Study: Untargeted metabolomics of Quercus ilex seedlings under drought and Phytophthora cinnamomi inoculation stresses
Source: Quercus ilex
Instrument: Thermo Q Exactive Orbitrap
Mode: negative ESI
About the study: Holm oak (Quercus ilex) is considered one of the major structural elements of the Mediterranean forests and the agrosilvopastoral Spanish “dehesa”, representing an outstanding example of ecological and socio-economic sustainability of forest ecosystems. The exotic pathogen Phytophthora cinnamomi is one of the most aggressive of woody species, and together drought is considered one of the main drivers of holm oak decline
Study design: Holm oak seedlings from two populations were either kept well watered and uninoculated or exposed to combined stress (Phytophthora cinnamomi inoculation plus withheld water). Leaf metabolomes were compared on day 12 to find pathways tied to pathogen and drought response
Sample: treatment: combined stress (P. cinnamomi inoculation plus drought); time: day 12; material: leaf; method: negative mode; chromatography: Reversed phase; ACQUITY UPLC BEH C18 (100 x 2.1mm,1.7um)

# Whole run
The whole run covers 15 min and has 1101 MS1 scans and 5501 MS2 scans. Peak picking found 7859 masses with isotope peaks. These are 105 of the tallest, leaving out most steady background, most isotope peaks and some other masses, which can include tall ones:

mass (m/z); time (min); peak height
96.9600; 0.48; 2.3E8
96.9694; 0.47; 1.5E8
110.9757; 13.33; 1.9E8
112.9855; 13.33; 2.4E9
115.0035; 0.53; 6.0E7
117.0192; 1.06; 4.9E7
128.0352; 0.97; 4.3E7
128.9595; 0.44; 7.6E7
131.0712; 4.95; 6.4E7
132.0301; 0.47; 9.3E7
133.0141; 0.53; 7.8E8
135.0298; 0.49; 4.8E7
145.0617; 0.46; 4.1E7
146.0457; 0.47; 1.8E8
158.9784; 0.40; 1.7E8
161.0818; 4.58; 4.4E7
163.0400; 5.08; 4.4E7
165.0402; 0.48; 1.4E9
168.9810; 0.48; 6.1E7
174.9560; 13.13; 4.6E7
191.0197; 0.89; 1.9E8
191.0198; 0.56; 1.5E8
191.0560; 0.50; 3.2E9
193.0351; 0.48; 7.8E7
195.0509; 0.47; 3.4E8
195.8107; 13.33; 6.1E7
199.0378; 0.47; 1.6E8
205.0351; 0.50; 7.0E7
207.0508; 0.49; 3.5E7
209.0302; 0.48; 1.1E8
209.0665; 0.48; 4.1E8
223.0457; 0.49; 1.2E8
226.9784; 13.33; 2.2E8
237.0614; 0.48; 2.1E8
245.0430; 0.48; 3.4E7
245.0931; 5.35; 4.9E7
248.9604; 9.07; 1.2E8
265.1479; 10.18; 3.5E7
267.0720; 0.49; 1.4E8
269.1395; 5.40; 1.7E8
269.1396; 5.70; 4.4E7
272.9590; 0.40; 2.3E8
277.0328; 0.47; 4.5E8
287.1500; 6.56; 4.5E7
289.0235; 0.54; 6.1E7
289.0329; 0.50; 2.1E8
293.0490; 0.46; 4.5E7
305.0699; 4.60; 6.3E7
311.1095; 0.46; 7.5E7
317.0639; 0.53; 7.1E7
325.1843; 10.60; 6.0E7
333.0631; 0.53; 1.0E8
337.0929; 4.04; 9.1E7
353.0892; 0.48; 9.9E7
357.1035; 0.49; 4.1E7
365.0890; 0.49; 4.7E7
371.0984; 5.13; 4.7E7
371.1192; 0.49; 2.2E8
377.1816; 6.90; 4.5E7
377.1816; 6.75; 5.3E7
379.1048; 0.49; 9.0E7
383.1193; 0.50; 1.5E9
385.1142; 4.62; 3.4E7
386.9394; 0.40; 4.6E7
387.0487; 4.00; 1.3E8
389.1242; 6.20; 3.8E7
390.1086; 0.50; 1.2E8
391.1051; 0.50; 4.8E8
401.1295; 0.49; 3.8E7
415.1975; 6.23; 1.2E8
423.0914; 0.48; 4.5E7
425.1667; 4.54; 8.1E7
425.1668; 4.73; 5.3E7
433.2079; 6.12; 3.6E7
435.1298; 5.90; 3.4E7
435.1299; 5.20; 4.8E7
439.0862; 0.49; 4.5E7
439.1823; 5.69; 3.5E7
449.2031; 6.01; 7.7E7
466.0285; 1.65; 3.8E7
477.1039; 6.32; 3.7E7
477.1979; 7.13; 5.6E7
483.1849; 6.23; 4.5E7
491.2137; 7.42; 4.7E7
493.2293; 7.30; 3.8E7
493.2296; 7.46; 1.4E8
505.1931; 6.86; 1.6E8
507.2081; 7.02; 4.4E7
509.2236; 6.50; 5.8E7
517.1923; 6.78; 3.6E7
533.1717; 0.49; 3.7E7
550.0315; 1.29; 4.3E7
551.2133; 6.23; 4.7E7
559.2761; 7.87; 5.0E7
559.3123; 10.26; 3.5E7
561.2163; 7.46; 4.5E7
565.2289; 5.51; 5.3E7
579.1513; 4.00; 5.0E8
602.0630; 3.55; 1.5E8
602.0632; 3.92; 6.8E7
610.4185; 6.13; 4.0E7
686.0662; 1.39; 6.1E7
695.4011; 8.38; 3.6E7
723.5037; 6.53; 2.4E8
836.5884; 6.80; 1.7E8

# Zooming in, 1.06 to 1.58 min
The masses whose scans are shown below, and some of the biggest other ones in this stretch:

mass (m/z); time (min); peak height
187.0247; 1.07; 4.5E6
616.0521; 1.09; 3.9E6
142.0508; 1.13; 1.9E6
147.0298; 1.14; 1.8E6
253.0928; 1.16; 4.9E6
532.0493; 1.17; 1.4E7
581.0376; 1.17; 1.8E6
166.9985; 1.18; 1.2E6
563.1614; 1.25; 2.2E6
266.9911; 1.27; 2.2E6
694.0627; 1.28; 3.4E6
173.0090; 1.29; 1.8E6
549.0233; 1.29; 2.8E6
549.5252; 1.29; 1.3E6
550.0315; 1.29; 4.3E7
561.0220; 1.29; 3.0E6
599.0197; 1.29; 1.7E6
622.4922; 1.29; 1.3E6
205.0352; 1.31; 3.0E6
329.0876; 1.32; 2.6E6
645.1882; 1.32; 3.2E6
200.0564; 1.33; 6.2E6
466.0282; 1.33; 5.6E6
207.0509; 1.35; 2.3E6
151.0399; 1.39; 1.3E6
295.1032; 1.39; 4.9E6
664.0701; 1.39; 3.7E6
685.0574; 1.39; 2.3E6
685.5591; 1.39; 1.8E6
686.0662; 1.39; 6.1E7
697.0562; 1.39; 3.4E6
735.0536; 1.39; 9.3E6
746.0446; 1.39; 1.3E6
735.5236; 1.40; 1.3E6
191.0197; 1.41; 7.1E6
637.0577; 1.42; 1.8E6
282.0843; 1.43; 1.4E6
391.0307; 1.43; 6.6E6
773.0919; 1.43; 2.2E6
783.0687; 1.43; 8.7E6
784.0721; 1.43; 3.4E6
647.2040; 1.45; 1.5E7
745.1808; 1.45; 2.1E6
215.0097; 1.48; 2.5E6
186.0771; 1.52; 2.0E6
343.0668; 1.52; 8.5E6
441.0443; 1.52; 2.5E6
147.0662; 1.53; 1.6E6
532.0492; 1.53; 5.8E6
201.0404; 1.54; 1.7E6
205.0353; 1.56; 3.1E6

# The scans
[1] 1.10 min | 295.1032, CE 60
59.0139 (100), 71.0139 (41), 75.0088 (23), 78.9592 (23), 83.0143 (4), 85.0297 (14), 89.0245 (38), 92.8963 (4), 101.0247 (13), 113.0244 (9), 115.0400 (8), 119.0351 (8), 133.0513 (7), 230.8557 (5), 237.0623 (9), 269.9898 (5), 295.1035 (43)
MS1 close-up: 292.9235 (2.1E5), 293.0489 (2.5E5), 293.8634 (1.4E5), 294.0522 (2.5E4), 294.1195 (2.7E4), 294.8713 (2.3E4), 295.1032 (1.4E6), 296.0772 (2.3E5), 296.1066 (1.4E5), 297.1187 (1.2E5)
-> Likely formula C11H20O9 ([M-H]-, ion C11H19O9-). Confidence 0.95.
Assigned peaks: m/z 59.0139 C2H3O2-; m/z 71.0139 C3H3O2-; m/z 75.0088 C2H3O3-; m/z 83.0143 C4H3O2-; m/z 85.0297 C4H5O2-; m/z 89.0245 C3H5O3-; m/z 101.0247 C4H5O3- loss of C7H14O6; m/z 113.0244 C5H5O3- loss of C6H14O6; m/z 115.0400 C5H7O3- loss of C6H12O6; m/z 119.0351 C4H7O4- loss of C7H12O5; m/z 133.0513 C5H9O4- loss of C6H10O5; m/z 237.0623 C8H13O8- loss of C3H6O; m/z 295.1035 C11H19O9- precursor

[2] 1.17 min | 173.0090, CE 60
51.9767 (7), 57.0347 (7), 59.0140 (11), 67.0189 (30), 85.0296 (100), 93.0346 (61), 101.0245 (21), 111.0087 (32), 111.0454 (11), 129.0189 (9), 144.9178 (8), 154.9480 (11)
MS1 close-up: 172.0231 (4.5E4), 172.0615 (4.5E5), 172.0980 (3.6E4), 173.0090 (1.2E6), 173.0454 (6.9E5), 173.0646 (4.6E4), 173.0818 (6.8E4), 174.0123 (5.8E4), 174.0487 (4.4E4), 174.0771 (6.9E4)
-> The ion is C6H5O6-. Confidence 1.00.
Assigned peaks: m/z 57.0347 C3H5O- loss of C3O5; m/z 59.0140 C2H3O2- loss of C4H2O4; m/z 67.0189 C4H3O- loss of C2H2O5; m/z 85.0296 C4H5O2- loss of C2O4; m/z 101.0245 C4H5O3- loss of C2O3; m/z 111.0087 C5H3O3- loss of CH2O3; m/z 129.0189 C5H5O4- loss of CO2

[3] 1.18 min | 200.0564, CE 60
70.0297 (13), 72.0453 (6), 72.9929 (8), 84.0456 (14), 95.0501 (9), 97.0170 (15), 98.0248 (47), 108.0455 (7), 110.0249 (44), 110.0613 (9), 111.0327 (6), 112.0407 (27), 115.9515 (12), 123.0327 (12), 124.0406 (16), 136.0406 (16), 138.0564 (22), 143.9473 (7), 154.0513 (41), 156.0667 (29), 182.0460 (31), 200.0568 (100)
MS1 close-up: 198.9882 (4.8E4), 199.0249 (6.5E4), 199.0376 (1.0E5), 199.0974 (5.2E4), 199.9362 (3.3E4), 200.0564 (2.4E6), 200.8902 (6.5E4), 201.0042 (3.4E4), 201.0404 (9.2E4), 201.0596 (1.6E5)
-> The ion is C8H10NO5-. Confidence 0.99.
Assigned peaks: m/z 70.0297 C3H4NO- loss of C5H6O4; m/z 72.0453 C3H6NO- loss of C5H4O4; m/z 72.9929 C2HO3- loss of C6H9NO2; m/z 84.0456 C4H6NO- loss of C4H4O4; m/z 95.0501 C6H7O- loss of C2H3NO4; m/z 97.0170 C4H3NO2-•; m/z 98.0248 C4H4NO2- loss of C4H6O3; m/z 108.0455 C6H6NO- loss of C2H4O4; m/z 110.0249 C5H4NO2- loss of C3H6O3; m/z 110.0613 C6H8NO- loss of C2H2O4; m/z 111.0327 C5H5NO2-•; m/z 112.0407 C5H6NO2- loss of C3H4O3; m/z 123.0327 C6H5NO2-•; m/z 124.0406 C6H6NO2- loss of C2H4O3; m/z 136.0406 C7H6NO2- loss of CH2O2 + H2O; m/z 138.0564 C7H8NO2- loss of CH2O3; m/z 154.0513 C7H8NO3- loss of CH2O2; m/z 156.0667 C7H10NO3- loss of CO2; m/z 182.0460 C8H8NO4- loss of H2O; m/z 200.0568 C8H10NO5- precursor

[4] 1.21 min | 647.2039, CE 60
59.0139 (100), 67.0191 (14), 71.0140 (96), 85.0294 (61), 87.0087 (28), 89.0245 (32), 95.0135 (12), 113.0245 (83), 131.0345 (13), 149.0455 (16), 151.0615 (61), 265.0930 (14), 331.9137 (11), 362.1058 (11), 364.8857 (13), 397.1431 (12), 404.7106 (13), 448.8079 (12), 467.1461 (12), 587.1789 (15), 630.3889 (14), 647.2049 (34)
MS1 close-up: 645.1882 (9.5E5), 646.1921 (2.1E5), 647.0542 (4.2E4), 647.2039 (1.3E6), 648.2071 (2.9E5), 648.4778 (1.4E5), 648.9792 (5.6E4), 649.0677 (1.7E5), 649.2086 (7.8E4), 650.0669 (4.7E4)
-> The ion is C24H39O20-. Confidence 0.99.
Assigned peaks: m/z 59.0139 C2H3O2-; m/z 67.0191 C4H3O-; m/z 71.0140 C3H3O2-; m/z 85.0294 C4H5O2-; m/z 87.0087 C3H3O3-; m/z 89.0245 C3H5O3-; m/z 95.0135 C5H3O2-; m/z 113.0245 C5H5O3-; m/z 131.0345 C5H7O4-; m/z 149.0455 C5H9O5-; m/z 151.0615 C5H11O5-; m/z 265.0930 C10H17O8-; m/z 647.2049 C24H39O20- precursor

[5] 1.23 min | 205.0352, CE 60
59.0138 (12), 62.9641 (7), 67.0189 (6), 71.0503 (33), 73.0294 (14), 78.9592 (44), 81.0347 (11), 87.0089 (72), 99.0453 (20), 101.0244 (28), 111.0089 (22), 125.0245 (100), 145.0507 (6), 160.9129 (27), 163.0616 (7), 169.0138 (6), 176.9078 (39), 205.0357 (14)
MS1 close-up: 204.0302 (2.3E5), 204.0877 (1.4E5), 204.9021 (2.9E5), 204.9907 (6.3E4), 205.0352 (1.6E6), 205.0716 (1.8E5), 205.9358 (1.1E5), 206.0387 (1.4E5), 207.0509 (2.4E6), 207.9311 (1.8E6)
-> The ion is C7H9O7-. Confidence 1.00. Class: Carboxylic acids and derivatives.
Assigned peaks: m/z 59.0138 C2H3O2- loss of C5H6O5; m/z 67.0189 C4H3O- loss of C3H6O6; m/z 71.0503 C4H7O- loss of C3H2O6; m/z 73.0294 C3H5O2- loss of C4H4O5; m/z 81.0347 C5H5O- loss of C2H4O6; m/z 87.0089 C3H3O3- loss of C4H6O4; m/z 99.0453 C5H7O2- loss of C2H2O5; m/z 101.0244 C4H5O3- loss of C3H4O4; m/z 111.0089 C5H3O3- loss of C2H6O4; m/z 125.0245 C6H5O3- loss of CH4O4; m/z 169.0138 C7H5O5- loss of 2 H2O; m/z 205.0357 C7H9O7- precursor

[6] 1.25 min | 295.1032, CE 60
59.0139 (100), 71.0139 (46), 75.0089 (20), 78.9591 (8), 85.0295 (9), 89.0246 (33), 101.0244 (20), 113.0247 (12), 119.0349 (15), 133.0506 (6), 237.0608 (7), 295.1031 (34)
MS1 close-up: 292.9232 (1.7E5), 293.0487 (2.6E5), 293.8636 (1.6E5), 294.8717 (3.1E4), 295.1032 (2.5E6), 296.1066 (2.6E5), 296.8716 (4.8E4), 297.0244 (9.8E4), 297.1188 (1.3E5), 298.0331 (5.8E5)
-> Likely formula C11H20O9 ([M-H]-, ion C11H19O9-). Confidence 0.96.
Assigned peaks: m/z 59.0139 C2H3O2-; m/z 71.0139 C3H3O2-; m/z 75.0089 C2H3O3-; m/z 85.0295 C4H5O2-; m/z 89.0246 C3H5O3-; m/z 101.0244 C4H5O3- loss of C7H14O6; m/z 113.0247 C5H5O3- loss of C6H14O6; m/z 119.0349 C4H7O4- loss of C7H12O5; m/z 133.0506 C5H9O4- loss of C6H10O5; m/z 237.0608 C8H13O8- loss of C3H6O; m/z 295.1031 C11H19O9- precursor

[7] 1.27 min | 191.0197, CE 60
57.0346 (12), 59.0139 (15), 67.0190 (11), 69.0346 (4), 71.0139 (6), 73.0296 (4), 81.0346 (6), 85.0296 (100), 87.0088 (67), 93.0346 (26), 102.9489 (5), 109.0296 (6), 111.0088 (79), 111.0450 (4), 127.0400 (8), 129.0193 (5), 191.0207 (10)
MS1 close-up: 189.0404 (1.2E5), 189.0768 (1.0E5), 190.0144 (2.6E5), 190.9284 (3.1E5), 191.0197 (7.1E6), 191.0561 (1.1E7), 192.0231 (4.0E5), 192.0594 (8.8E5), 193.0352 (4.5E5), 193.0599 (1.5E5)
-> C6H8O7, [M-H]-: Citric acid or an isomer (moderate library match). O=C(O)CC(O)(CC(=O)O)C(=O)O.
Assigned peaks: m/z 57.0346 C3H5O- loss of C3H2O6; m/z 59.0139 C2H3O2- loss of C4H4O5; m/z 67.0190 C4H3O- loss of C2H4O6; m/z 85.0296 C4H5O2- loss of C2H2O5; m/z 87.0088 C3H3O3- loss of C3H4O4; m/z 111.0088 C5H3O3- loss of CH4O4; m/z 129.0193 C5H5O4- loss of CH2O3; m/z 191.0207 C6H7O7- precursor

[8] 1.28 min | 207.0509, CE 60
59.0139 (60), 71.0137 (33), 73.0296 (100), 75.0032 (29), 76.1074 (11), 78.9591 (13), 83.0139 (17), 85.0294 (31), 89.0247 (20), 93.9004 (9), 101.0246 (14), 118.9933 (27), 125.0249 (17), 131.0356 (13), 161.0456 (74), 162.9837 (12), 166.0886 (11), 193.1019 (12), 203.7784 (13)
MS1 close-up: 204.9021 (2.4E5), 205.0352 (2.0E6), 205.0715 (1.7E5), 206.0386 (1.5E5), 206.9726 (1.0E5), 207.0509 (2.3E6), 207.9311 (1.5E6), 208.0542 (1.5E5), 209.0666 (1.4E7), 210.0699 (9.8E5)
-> The ion is C7H11O7-. Confidence 1.00.
Assigned peaks: m/z 59.0139 C2H3O2- loss of C5H8O5; m/z 71.0137 C3H3O2- loss of C4H8O5; m/z 73.0296 C3H5O2- loss of C4H6O5; m/z 83.0139 C4H3O2- loss of C3H8O5; m/z 85.0294 C4H5O2- loss of C3H6O5; m/z 89.0247 C3H5O3- loss of C4H6O4; m/z 101.0246 C4H5O3- loss of C3H6O4; m/z 125.0249 C6H5O3-; m/z 131.0356 C5H7O4- loss of C2H4O3; m/z 161.0456 C6H9O5- loss of CH2O2

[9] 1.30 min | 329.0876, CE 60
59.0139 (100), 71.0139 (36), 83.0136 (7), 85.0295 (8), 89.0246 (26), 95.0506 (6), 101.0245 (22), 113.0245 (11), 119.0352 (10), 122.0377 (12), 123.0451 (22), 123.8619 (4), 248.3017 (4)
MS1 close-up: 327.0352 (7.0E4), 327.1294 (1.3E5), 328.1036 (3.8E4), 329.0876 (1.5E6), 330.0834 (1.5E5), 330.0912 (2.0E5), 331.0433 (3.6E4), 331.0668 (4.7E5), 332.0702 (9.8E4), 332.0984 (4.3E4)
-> Likely formula C14H18O9 ([M-H]-, ion C14H17O9-). Confidence 0.99. Class: Organooxygen compounds.
Assigned peaks: m/z 59.0139 C2H3O2-; m/z 71.0139 C3H3O2-; m/z 83.0136 C4H3O2-; m/z 85.0295 C4H5O2-; m/z 89.0246 C3H5O3-; m/z 95.0506 C6H7O-; m/z 101.0245 C4H5O3-; m/z 113.0245 C5H5O3-; m/z 119.0352 C4H7O4-; m/z 122.0377 C7H6O2-•; m/z 123.0451 C7H7O2-

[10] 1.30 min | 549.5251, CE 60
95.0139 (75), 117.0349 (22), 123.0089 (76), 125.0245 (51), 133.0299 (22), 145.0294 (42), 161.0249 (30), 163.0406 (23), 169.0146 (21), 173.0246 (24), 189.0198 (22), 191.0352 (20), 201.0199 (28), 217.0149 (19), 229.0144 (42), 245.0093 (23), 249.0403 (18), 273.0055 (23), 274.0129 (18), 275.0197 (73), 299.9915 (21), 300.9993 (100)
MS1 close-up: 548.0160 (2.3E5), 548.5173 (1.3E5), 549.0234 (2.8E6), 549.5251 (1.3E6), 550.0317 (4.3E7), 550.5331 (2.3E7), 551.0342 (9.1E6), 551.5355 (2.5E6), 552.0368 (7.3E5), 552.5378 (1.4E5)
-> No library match. Formula: undetermined. By mass alone: 125.0245 C6H5O3-, 95.0139 C5H3O2-.

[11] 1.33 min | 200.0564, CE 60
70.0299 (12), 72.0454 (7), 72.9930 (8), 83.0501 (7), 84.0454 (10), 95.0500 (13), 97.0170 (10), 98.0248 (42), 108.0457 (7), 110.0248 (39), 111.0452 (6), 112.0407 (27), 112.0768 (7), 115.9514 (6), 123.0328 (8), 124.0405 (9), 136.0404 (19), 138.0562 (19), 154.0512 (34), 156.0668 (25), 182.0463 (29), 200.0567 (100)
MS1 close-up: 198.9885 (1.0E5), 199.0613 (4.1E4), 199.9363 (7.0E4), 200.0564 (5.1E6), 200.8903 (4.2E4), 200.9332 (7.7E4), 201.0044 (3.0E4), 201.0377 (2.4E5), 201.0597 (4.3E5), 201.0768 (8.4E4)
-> The ion is C8H10NO5-. Confidence 0.99.
Assigned peaks: m/z 70.0299 C3H4NO- loss of C5H6O4; m/z 72.0454 C3H6NO- loss of C5H4O4; m/z 72.9930 C2HO3- loss of C6H9NO2; m/z 83.0501 C5H7O- loss of C3H3NO4; m/z 84.0454 C4H6NO- loss of C4H4O4; m/z 95.0500 C6H7O- loss of C2H3NO4; m/z 97.0170 C4H3NO2-•; m/z 98.0248 C4H4NO2- loss of C4H6O3; m/z 108.0457 C6H6NO- loss of C2H4O4; m/z 110.0248 C5H4NO2- loss of C3H6O3; m/z 111.0452 C6H7O2- loss of C2H3NO3; m/z 112.0407 C5H6NO2- loss of C3H4O3; m/z 112.0768 C6H10NO- loss of C2O4; m/z 123.0328 C6H5NO2-•; m/z 124.0405 C6H6NO2- loss of C2H4O3; m/z 136.0404 C7H6NO2- loss of CH2O2 + H2O; m/z 138.0562 C7H8NO2- loss of CH2O3; m/z 154.0512 C7H8NO3- loss of CH2O2; m/z 156.0668 C7H10NO3- loss of CO2; m/z 182.0463 C8H8NO4- loss of H2O; m/z 200.0567 C8H10NO5- precursor

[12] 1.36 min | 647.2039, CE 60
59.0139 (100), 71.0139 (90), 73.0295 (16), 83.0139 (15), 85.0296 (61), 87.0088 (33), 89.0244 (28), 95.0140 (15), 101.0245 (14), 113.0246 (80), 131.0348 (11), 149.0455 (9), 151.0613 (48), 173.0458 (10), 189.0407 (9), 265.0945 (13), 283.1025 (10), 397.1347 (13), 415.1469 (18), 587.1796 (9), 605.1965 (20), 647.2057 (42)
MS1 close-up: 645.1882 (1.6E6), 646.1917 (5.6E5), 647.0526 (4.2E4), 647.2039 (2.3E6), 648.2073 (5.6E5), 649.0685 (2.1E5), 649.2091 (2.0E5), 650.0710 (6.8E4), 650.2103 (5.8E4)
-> Likely formula C24H40O20 ([M-H]-, ion C24H39O20-). Confidence 0.96.
Assigned peaks: m/z 59.0139 C2H3O2-; m/z 71.0139 C3H3O2-; m/z 73.0295 C3H5O2-; m/z 83.0139 C4H3O2-; m/z 85.0296 C4H5O2-; m/z 87.0088 C3H3O3-; m/z 89.0244 C3H5O3-; m/z 95.0140 C5H3O2-; m/z 101.0245 C4H5O3-; m/z 113.0246 C5H5O3-; m/z 131.0348 C5H7O4-; m/z 149.0455 C5H9O5-; m/z 151.0613 C5H11O5-; m/z 173.0458 C7H9O5-; m/z 189.0407 C7H9O6-; m/z 397.1347 C15H25O12-; m/z 415.1469 C15H27O13-; m/z 647.2057 C24H39O20- precursor

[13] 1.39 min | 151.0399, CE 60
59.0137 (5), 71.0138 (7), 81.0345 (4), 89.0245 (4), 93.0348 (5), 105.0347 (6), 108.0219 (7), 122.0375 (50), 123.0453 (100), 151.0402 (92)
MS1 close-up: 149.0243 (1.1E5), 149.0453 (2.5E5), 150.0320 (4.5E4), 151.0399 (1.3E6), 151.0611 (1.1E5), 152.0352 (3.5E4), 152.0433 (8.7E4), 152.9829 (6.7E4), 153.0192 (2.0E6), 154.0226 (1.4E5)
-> The ion is C8H7O3-. Confidence 1.00.
Assigned peaks: m/z 59.0137 C2H3O2- loss of C6H4O; m/z 71.0138 C3H3O2- loss of C5H4O; m/z 81.0345 C5H5O- loss of C3H2O2; m/z 93.0348 C6H5O- loss of C2H2O2; m/z 105.0347 C7H5O- loss of CH2O2; m/z 122.0375 C7H6O2-•; m/z 123.0453 C7H7O2- loss of CO; m/z 151.0402 C8H7O3- precursor

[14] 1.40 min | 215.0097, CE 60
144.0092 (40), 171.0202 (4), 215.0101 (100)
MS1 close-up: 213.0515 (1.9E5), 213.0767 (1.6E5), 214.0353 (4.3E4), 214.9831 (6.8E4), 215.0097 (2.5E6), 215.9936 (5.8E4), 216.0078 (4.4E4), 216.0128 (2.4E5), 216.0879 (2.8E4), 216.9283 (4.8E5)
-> Likely formula C10H4N2O4 ([M-H]-, ion C10H3N2O4-). Confidence 0.99.
Structure candidates for C10H4N2O4 [M-H]-, most likely first: 49% pyrrolo[3,4-f]isoindole-1,3,5,7-tetrone, O=c1[nH]c(=O)c2cc3c(=O)[nH]c(=O)c3cc12; 11% pyrrolo[3,4-e]isoindole-1,3,6,8-tetrone, O=c1[nH]c(=O)c2c1ccc1c(=O)[nH]c(=O)c12; 4% 3,5-diiminofuro[3,4-f][2]benzofuran-1,7-dione, N=c1oc(=O)c2cc3c(=O)oc(=N)c3cc12; 36% other

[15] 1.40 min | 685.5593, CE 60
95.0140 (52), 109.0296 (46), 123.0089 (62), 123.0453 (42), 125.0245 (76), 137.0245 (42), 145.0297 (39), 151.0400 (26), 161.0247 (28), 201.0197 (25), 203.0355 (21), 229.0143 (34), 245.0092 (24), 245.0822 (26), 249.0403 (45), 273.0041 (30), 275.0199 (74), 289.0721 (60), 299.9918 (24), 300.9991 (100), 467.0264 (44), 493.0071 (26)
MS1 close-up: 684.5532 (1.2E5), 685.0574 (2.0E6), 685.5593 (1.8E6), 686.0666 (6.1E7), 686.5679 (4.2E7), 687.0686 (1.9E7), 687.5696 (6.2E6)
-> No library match. Formula: undetermined. By mass alone: 125.0245 C6H5O3-, 123.0453 C7H7O2-, 109.0296 C6H5O2-, 95.0140 C5H3O2-.

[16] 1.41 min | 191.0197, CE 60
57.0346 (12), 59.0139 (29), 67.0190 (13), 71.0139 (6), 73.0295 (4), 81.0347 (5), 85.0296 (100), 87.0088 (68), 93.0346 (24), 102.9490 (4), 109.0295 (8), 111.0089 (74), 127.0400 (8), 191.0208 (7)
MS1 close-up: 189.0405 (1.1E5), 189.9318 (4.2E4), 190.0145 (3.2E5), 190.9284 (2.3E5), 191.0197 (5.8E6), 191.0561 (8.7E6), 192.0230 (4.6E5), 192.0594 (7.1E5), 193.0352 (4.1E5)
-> Formula C6H8O7, ion [M-H]-. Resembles Citric acid (C(C(=O)O)C(O)(CC(=O)O)C(=O)O) but not peak for peak; possibly an isomer. (Carboxylic acids and derivatives).
Assigned peaks: m/z 57.0346 C3H5O- loss of C3H2O6; m/z 59.0139 C2H3O2- loss of C4H4O5; m/z 67.0190 C4H3O- loss of C2H4O6; m/z 85.0296 C4H5O2- loss of C2H2O5; m/z 87.0088 C3H3O3- loss of C3H4O4; m/z 111.0089 C5H3O3- loss of CH4O4; m/z 191.0208 C6H7O7- precursor

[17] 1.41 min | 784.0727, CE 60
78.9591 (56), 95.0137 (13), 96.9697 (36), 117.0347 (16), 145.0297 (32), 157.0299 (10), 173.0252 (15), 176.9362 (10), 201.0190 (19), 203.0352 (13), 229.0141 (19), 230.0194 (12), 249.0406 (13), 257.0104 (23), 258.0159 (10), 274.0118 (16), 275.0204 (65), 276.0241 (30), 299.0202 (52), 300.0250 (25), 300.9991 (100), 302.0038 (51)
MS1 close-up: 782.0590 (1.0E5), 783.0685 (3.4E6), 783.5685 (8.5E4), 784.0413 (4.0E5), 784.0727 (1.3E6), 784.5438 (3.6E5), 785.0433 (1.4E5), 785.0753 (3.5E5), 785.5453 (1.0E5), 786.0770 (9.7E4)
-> Likely formula C34H24O22 ([M-H]-, ion C34H23O22-). What was isolated is the M+1 isotope of that ion. Confidence 0.78.

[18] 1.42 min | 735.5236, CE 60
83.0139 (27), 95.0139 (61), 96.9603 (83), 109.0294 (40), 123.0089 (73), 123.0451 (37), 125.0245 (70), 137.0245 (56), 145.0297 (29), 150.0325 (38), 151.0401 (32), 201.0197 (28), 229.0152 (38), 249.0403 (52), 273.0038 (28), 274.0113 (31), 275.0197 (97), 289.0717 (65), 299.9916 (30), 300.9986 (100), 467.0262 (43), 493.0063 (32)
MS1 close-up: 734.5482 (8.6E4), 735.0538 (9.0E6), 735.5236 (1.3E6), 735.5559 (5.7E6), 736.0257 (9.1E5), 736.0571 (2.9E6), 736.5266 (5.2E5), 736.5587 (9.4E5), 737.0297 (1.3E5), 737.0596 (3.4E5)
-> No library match. Formula: undetermined. By mass alone: 125.0245 C6H5O3-, 123.0451 C7H7O2-, 109.0294 C6H5O2-, 95.0139 C5H3O2-, 83.0139 C4H3O2-. The spectrum may be mixed.

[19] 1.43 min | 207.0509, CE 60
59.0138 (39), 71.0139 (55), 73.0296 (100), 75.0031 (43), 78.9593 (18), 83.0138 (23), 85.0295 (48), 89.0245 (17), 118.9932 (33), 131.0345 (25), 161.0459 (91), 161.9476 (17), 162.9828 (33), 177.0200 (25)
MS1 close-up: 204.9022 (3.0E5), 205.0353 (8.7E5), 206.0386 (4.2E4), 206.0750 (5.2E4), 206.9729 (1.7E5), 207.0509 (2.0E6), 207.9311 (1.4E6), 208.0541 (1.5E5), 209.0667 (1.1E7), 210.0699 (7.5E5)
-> The ion is C7H11O7-. Confidence 1.00.
Assigned peaks: m/z 59.0138 C2H3O2- loss of C5H8O5; m/z 71.0139 C3H3O2- loss of C4H8O5; m/z 73.0296 C3H5O2- loss of C4H6O5; m/z 83.0138 C4H3O2- loss of C3H8O5; m/z 85.0295 C4H5O2- loss of C3H6O5; m/z 89.0245 C3H5O3- loss of C4H6O4; m/z 131.0345 C5H7O4- loss of C2H4O3; m/z 161.0459 C6H9O5- loss of CH2O2

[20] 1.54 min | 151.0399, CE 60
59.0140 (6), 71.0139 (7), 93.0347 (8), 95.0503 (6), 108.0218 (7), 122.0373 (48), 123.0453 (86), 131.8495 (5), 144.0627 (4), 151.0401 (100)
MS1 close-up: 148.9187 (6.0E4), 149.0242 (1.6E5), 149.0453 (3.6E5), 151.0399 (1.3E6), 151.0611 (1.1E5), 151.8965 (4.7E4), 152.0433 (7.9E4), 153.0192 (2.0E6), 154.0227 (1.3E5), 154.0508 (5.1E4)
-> The ion is C8H7O3-. Confidence 1.00.
Assigned peaks: m/z 59.0140 C2H3O2- loss of C6H4O; m/z 71.0139 C3H3O2- loss of C5H4O; m/z 93.0347 C6H5O- loss of C2H2O2; m/z 95.0503 C6H7O- loss of C2O2; m/z 122.0373 C7H6O2-•; m/z 123.0453 C7H7O2- loss of CO; m/z 151.0401 C8H7O3- precursor

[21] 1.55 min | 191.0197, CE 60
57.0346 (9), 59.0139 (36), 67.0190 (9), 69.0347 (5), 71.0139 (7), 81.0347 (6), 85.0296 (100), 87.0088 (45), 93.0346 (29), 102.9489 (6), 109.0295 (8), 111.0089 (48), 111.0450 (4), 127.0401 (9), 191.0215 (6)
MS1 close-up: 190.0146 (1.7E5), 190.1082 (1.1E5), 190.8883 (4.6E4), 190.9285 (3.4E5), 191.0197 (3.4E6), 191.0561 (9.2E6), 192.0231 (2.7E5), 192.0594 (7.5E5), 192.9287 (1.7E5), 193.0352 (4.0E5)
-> Likely formula C6H8O7 ([M-H]-, ion C6H7O7-). Confidence 0.97.
Structure candidates for C6H8O7 [M-H]-, most likely first: 21% Citric acid, O=C(O)CC(O)(CC(=O)O)C(=O)O; 21% galactaro-1,5-lactone, O=C1OC(C(=O)O)C(O)C(O)C1O; 18% Glucaro-1,4-lactone, O=C1OC(C(O)C(=O)O)C(O)C1O; 7% 2,3,4,5-tetrahydroxy-6-oxohex-2-enoic acid, O=CC(O)C(O)C(O)=C(O)C(=O)O; 33% other
Assigned peaks: m/z 57.0346 C3H5O- loss of C3H2O6; m/z 59.0139 C2H3O2- loss of C4H4O5; m/z 67.0190 C4H3O- loss of C2H4O6; m/z 69.0347 C4H5O- loss of C2H2O6; m/z 71.0139 C3H3O2- loss of C3H4O5; m/z 85.0296 C4H5O2- loss of C2H2O5; m/z 87.0088 C3H3O3- loss of C3H4O4; m/z 111.0089 C5H3O3- loss of CH4O4; m/z 191.0215 C6H7O7- precursor

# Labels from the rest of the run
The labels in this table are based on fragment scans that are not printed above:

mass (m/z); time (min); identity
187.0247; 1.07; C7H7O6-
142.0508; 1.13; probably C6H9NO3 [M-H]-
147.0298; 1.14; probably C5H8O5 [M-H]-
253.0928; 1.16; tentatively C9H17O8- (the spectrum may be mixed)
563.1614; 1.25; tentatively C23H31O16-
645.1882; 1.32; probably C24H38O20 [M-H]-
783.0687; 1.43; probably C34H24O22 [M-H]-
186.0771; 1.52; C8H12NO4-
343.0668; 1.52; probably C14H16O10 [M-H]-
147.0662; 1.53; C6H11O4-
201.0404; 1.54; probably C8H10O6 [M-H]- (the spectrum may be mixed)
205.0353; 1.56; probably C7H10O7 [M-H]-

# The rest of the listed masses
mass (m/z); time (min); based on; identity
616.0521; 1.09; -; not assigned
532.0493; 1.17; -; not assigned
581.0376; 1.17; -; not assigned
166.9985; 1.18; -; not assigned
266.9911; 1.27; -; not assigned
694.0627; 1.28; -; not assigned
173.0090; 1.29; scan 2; C6H5O6-
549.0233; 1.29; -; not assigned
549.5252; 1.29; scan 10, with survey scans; probably an isotope peak of 549.0233
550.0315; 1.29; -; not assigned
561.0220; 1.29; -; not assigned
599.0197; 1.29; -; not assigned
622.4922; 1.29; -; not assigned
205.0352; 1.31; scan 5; C7H9O7-
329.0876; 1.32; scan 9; probably C14H18O9 [M-H]-
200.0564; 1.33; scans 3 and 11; C8H10NO5-
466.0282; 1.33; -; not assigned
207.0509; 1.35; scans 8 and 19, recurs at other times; C7H11O7- (perhaps background, or a peak's tail)
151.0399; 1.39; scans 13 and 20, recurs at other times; C8H7O3- (perhaps background, or a peak's tail)
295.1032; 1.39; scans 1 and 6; probably C11H20O9 [M-H]-
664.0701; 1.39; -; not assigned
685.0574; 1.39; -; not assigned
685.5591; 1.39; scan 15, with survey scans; probably an isotope peak of 685.0574
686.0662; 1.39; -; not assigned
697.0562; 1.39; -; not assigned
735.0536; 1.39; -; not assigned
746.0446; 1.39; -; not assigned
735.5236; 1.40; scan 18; not assigned
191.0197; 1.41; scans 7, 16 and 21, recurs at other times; tentatively Citric acid or an isomer, C6H8O7 [M-H]- (perhaps background, or a peak's tail)
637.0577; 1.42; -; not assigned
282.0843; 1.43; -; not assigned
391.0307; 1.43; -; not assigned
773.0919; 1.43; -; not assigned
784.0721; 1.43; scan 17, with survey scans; probably an isotope peak of 783.0687
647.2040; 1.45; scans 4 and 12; probably C24H40O20 [M-H]-
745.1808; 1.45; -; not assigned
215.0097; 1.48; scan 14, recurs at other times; probably C10H4N2O4 [M-H]- (perhaps background, or a peak's tail)
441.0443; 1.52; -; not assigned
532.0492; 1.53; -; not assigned